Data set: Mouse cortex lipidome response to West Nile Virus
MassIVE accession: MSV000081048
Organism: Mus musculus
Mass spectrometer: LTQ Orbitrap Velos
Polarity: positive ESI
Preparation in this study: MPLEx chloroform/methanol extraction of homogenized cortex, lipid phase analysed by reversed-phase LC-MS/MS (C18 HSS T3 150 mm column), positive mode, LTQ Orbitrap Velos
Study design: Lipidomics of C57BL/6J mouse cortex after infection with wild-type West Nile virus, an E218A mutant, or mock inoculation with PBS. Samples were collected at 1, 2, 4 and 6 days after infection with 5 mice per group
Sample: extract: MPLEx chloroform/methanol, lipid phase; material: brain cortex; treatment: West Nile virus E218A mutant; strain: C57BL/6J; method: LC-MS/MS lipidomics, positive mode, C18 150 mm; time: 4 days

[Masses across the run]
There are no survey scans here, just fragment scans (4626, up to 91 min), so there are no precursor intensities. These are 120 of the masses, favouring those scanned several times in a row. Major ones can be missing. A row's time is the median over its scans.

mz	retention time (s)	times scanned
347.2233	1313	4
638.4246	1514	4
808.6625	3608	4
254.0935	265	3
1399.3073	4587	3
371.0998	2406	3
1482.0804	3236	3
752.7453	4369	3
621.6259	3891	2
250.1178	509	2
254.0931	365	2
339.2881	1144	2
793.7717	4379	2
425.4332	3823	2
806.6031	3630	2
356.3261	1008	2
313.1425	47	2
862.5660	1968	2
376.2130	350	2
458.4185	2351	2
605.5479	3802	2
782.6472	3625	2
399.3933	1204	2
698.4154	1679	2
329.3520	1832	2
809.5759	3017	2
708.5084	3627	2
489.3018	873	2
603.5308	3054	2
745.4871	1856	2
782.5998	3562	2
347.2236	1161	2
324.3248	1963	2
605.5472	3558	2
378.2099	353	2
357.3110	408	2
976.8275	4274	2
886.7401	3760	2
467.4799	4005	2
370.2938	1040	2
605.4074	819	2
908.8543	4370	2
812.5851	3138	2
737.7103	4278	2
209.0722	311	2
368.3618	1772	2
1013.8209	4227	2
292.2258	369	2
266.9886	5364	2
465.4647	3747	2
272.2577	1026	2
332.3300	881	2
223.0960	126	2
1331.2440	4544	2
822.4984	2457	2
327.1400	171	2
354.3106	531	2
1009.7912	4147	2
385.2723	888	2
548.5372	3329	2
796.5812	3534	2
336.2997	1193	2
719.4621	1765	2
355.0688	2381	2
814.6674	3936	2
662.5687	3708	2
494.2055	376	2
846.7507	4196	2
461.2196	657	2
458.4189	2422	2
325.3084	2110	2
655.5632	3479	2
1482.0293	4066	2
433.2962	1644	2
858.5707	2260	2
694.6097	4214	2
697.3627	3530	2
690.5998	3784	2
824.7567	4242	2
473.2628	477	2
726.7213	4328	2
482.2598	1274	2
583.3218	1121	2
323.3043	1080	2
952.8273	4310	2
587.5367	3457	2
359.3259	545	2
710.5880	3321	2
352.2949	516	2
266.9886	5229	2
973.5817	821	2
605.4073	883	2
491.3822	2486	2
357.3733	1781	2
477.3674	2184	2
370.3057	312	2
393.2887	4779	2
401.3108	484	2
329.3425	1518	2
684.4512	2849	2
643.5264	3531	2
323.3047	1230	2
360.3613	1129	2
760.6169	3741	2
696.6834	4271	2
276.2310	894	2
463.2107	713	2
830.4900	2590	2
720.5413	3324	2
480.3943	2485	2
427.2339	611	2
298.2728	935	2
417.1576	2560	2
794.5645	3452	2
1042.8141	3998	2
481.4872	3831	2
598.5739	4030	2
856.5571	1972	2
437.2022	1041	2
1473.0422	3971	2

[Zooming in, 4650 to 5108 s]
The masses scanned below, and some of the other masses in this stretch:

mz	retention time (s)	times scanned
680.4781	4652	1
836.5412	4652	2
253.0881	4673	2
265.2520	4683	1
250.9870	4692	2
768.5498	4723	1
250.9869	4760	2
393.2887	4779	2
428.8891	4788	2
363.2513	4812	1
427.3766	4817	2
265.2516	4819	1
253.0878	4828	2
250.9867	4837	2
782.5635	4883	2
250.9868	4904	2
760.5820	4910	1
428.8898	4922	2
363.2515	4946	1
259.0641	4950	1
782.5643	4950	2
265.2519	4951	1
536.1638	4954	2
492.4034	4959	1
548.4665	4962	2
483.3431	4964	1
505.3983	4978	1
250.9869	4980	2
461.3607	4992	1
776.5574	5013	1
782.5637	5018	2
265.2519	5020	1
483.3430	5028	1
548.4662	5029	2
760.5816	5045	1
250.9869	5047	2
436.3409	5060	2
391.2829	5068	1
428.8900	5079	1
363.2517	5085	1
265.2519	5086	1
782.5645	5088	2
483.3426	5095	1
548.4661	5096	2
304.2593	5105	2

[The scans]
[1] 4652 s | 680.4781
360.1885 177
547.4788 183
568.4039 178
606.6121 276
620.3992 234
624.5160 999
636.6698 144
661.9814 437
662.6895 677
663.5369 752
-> Ion formula probably C42H67NO4P+. This ion alone may not settle the call.

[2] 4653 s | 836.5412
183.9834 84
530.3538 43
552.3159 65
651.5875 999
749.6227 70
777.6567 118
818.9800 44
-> Ion formula probably C46H79NO10P+. Estimated probability 0.56.

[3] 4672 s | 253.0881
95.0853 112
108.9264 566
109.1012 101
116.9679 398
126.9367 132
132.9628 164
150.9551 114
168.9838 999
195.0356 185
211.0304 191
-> Low-mass fragments fit 109.1012 C8H13+, 95.0853 C7H11+.

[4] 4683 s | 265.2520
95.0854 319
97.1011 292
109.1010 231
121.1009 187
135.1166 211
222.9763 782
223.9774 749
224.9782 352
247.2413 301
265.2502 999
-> Neutral losses: H2O to 247.2413. Low-mass fragments fit 135.1166 C10H15+, 121.1009 C9H13+, 109.1010 C8H13+, 97.1011 C7H13+, 95.0854 C7H11+.

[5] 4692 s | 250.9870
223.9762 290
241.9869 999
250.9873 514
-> Likely inorganic or metal-containing ion. Estimated probability 0.80.

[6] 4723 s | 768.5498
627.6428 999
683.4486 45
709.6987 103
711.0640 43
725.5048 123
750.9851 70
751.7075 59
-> Ion formula probably C43H79NO8P+. A better scan would help confirm this. Much of the strong signal is not assigned to this ion.

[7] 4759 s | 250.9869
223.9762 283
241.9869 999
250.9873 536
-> Likely inorganic or metal-containing ion. Estimated probability 0.80.

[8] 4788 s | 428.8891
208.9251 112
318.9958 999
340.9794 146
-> Composition C9H16Cl6O4P+; not identified further. A better scan would help confirm this. Much of the strong signal is not assigned to this ion.

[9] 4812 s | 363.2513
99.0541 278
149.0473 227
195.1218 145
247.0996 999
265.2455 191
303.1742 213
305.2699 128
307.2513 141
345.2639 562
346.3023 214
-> Ion formula probably C22H35O4+. Much of the strong signal is not assigned to this ion.

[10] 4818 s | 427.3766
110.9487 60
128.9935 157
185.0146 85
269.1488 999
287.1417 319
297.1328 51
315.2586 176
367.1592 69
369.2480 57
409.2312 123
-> Composition C26H51O4+; not identified further. A better scan would help confirm this. Much of the strong signal is not assigned to this ion.

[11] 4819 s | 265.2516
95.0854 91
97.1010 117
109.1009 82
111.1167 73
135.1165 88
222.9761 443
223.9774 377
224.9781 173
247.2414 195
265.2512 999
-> Composition C18H33O+; not identified further.

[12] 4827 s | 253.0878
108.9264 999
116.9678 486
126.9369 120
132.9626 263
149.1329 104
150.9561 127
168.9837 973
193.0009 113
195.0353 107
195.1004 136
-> Low-mass fragments fit 149.1329 C11H17+.

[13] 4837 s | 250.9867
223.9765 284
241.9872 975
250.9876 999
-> Likely inorganic or metal-containing ion. Estimated probability 0.80.

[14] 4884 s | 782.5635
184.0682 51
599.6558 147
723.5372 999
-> Composition C42H82NNaO8P+; not identified further. A better scan would help confirm this.

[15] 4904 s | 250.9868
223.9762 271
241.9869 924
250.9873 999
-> Likely inorganic or metal-containing ion. Estimated probability 0.80.

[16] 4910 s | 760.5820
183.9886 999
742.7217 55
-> Composition C42H83NO8P+; not identified further. A better scan would help confirm this.

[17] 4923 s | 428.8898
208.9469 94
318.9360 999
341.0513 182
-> Composition C9H16Cl6O4P+; not identified further. A better scan would help confirm this. Much of the strong signal is not assigned to this ion.

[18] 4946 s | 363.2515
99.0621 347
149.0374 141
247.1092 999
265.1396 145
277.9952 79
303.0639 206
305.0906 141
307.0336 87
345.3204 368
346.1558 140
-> Ion formula probably C22H35O4+. A better scan would help confirm this. Much of the strong signal is not assigned to this ion.

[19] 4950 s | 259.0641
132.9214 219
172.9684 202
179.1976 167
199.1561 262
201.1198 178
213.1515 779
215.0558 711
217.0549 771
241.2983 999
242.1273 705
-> Neutral losses: C2H2O to 217.0549.

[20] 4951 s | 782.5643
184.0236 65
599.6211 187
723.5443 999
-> Composition C42H82NNaO8P+; not identified further. A better scan would help confirm this. Much of the strong signal is not assigned to this ion.

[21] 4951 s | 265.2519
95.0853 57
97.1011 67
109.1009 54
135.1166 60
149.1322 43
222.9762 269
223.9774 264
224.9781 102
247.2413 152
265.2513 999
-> Composition C18H33O+; not identified further.

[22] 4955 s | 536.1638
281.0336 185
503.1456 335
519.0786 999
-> Likely siloxane background ion. A better scan would help confirm this. Estimated probability 0.93.

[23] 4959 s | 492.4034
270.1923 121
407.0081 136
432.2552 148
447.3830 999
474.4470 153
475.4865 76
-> Ion formula probably C30H54NO4+. Estimated probability 0.64.
Assigned peaks: m/z 447.3830 C29H51O3+

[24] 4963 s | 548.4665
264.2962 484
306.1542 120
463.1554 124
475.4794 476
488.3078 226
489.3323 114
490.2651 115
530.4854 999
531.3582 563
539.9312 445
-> Ion formula probably C34H62NO4+. A better scan would help confirm this. Much of the strong signal is not assigned to this ion.

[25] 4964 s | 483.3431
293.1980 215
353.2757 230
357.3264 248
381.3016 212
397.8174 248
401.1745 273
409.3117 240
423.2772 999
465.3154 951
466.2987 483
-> Ion formula probably C29H48NaO4+. This ion alone may not settle the call.

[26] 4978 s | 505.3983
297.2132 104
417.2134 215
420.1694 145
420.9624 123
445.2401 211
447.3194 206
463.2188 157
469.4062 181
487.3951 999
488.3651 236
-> Ion formula probably C30H53N2O4+.

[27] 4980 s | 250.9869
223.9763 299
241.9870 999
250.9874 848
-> Likely inorganic or metal-containing ion. Estimated probability 0.80.

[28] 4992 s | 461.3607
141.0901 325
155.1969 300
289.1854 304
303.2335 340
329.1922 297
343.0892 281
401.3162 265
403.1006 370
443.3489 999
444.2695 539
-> Ion formula probably C29H49O4+.

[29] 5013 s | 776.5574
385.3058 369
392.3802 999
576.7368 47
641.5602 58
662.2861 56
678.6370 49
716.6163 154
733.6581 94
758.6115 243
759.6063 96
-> Ion formula probably C45H79NO7P+. A better scan would help confirm this. Much of the strong signal is not assigned to this ion.

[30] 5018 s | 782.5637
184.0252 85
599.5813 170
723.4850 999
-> Ion formula probably C42H82NNaO8P+.

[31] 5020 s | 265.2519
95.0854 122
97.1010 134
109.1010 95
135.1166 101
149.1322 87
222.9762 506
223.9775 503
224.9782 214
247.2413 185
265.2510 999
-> Composition C18H33O+; not identified further.

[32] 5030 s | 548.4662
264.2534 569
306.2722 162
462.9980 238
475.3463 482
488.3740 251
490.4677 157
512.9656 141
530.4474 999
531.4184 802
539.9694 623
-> Ion formula probably C34H62NO4+. A better scan would help confirm this.

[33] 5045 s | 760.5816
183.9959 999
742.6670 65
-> Ion formula probably C42H83NO8P+. A better scan would help confirm this.

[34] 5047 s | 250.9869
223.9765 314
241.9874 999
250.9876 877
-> Likely inorganic or metal-containing ion. Estimated probability 0.80.

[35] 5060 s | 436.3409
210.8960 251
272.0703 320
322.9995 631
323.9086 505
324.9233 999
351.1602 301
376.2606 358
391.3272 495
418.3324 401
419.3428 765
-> Ion formula probably C26H46NO4+.

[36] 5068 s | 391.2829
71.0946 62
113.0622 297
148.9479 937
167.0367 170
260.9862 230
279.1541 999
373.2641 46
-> Ion formula probably C24H39O4+. Much of the strong signal is not assigned to this ion.

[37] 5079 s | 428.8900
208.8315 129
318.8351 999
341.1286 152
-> Composition C9H16Cl6O4P+; not identified further. A better scan would help confirm this.

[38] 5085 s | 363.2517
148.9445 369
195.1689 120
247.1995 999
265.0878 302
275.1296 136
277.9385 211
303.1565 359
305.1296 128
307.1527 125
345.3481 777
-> Ion formula probably C22H35O4+. Much of the strong signal is not assigned to this ion.

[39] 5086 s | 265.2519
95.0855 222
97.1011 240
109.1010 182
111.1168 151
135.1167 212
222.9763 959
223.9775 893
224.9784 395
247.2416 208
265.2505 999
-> Composition C18H33O+; not identified further.

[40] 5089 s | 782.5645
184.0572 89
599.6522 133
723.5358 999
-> Composition C42H82NNaO8P+; not identified further. A better scan would help confirm this.

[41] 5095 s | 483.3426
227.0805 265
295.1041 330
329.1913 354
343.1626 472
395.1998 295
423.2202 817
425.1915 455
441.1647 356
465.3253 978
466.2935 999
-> Ion formula probably C29H48NaO4+. This ion alone may not settle the call.

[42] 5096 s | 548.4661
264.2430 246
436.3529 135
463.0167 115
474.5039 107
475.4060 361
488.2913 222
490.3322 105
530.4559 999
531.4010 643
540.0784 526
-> Ion formula probably C34H62NO4+.

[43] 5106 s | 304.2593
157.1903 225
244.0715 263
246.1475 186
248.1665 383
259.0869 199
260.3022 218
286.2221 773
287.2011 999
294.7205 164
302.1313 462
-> Composition C18H35NNaO+; not identified further. This ion alone may not settle the call. Much of the strong signal is not assigned to this ion.

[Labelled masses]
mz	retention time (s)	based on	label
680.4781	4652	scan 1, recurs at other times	tentatively C42H67NO4P+ (perhaps background, or a peak's tail)
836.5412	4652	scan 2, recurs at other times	tentatively C46H79NO10P+ (perhaps background, or a peak's tail)
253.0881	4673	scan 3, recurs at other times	not assigned (perhaps background, or a peak's tail)
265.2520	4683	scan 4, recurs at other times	not assigned (perhaps background, or a peak's tail)
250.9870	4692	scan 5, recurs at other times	probably an inorganic or metal-containing ion (perhaps background, or a peak's tail)
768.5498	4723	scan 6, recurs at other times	tentatively C43H79NO8P+ (the spectrum may be mixed) (perhaps background, or a peak's tail)
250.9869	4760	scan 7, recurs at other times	probably an inorganic or metal-containing ion (perhaps background, or a peak's tail)
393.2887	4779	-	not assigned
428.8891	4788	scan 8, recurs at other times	probably C9H16Cl6O4P+ (the spectrum may be mixed) (perhaps background, or a peak's tail)
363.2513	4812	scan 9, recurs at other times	tentatively C22H35O4+ (the spectrum may be mixed) (perhaps background, or a peak's tail)
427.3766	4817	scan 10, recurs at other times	probably C26H51O4+ (the spectrum may be mixed) (perhaps background, or a peak's tail)
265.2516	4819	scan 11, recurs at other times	probably C18H33O+ (perhaps background, or a peak's tail)
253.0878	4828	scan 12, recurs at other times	not assigned (perhaps background, or a peak's tail)
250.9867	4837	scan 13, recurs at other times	probably an inorganic or metal-containing ion (perhaps background, or a peak's tail)
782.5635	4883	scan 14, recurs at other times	probably C42H82NNaO8P+ (perhaps background, or a peak's tail)
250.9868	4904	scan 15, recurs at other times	probably an inorganic or metal-containing ion (perhaps background, or a peak's tail)
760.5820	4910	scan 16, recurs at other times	probably C42H83NO8P+ (perhaps background, or a peak's tail)
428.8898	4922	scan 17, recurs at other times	probably C9H16Cl6O4P+ (the spectrum may be mixed) (perhaps background, or a peak's tail)
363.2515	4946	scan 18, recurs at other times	tentatively C22H35O4+ (the spectrum may be mixed) (perhaps background, or a peak's tail)
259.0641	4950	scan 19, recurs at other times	not assigned (perhaps background, or a peak's tail)
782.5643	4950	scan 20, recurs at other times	probably C42H82NNaO8P+ (the spectrum may be mixed) (perhaps background, or a peak's tail)
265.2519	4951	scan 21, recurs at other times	probably C18H33O+ (perhaps background, or a peak's tail)
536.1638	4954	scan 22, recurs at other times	probably a siloxane background ion (perhaps background, or a peak's tail)
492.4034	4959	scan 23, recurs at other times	tentatively C30H54NO4+ (perhaps background, or a peak's tail)
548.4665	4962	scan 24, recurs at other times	tentatively C34H62NO4+ (the spectrum may be mixed) (perhaps background, or a peak's tail)
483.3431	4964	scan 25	tentatively C29H48NaO4+
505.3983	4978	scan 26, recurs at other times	tentatively C30H53N2O4+ (perhaps background, or a peak's tail)
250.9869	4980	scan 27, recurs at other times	probably an inorganic or metal-containing ion (perhaps background, or a peak's tail)
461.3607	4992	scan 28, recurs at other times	tentatively C29H49O4+ (perhaps background, or a peak's tail)
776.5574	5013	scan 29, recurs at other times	tentatively C45H79NO7P+ (the spectrum may be mixed) (perhaps background, or a peak's tail)
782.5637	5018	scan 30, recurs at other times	tentatively C42H82NNaO8P+ (perhaps background, or a peak's tail)
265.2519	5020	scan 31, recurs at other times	probably C18H33O+ (perhaps background, or a peak's tail)
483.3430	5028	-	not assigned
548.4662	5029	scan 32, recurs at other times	tentatively C34H62NO4+ (perhaps background, or a peak's tail)
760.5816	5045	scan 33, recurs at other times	tentatively C42H83NO8P+ (perhaps background, or a peak's tail)
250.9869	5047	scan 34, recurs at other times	probably an inorganic or metal-containing ion (perhaps background, or a peak's tail)
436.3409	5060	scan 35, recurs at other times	tentatively C26H46NO4+ (perhaps background, or a peak's tail)
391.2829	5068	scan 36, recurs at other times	tentatively C24H39O4+ (the spectrum may be mixed) (perhaps background, or a peak's tail)
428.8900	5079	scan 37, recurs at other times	probably C9H16Cl6O4P+ (perhaps background, or a peak's tail)
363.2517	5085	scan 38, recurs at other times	tentatively C22H35O4+ (the spectrum may be mixed) (perhaps background, or a peak's tail)
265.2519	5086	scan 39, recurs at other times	probably C18H33O+ (perhaps background, or a peak's tail)
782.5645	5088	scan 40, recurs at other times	probably C42H82NNaO8P+ (perhaps background, or a peak's tail)
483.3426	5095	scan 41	tentatively C29H48NaO4+
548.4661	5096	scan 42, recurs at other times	tentatively C34H62NO4+ (perhaps background, or a peak's tail)
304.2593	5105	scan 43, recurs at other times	probably C18H35NNaO+ (the spectrum may be mixed) (perhaps background, or a peak's tail)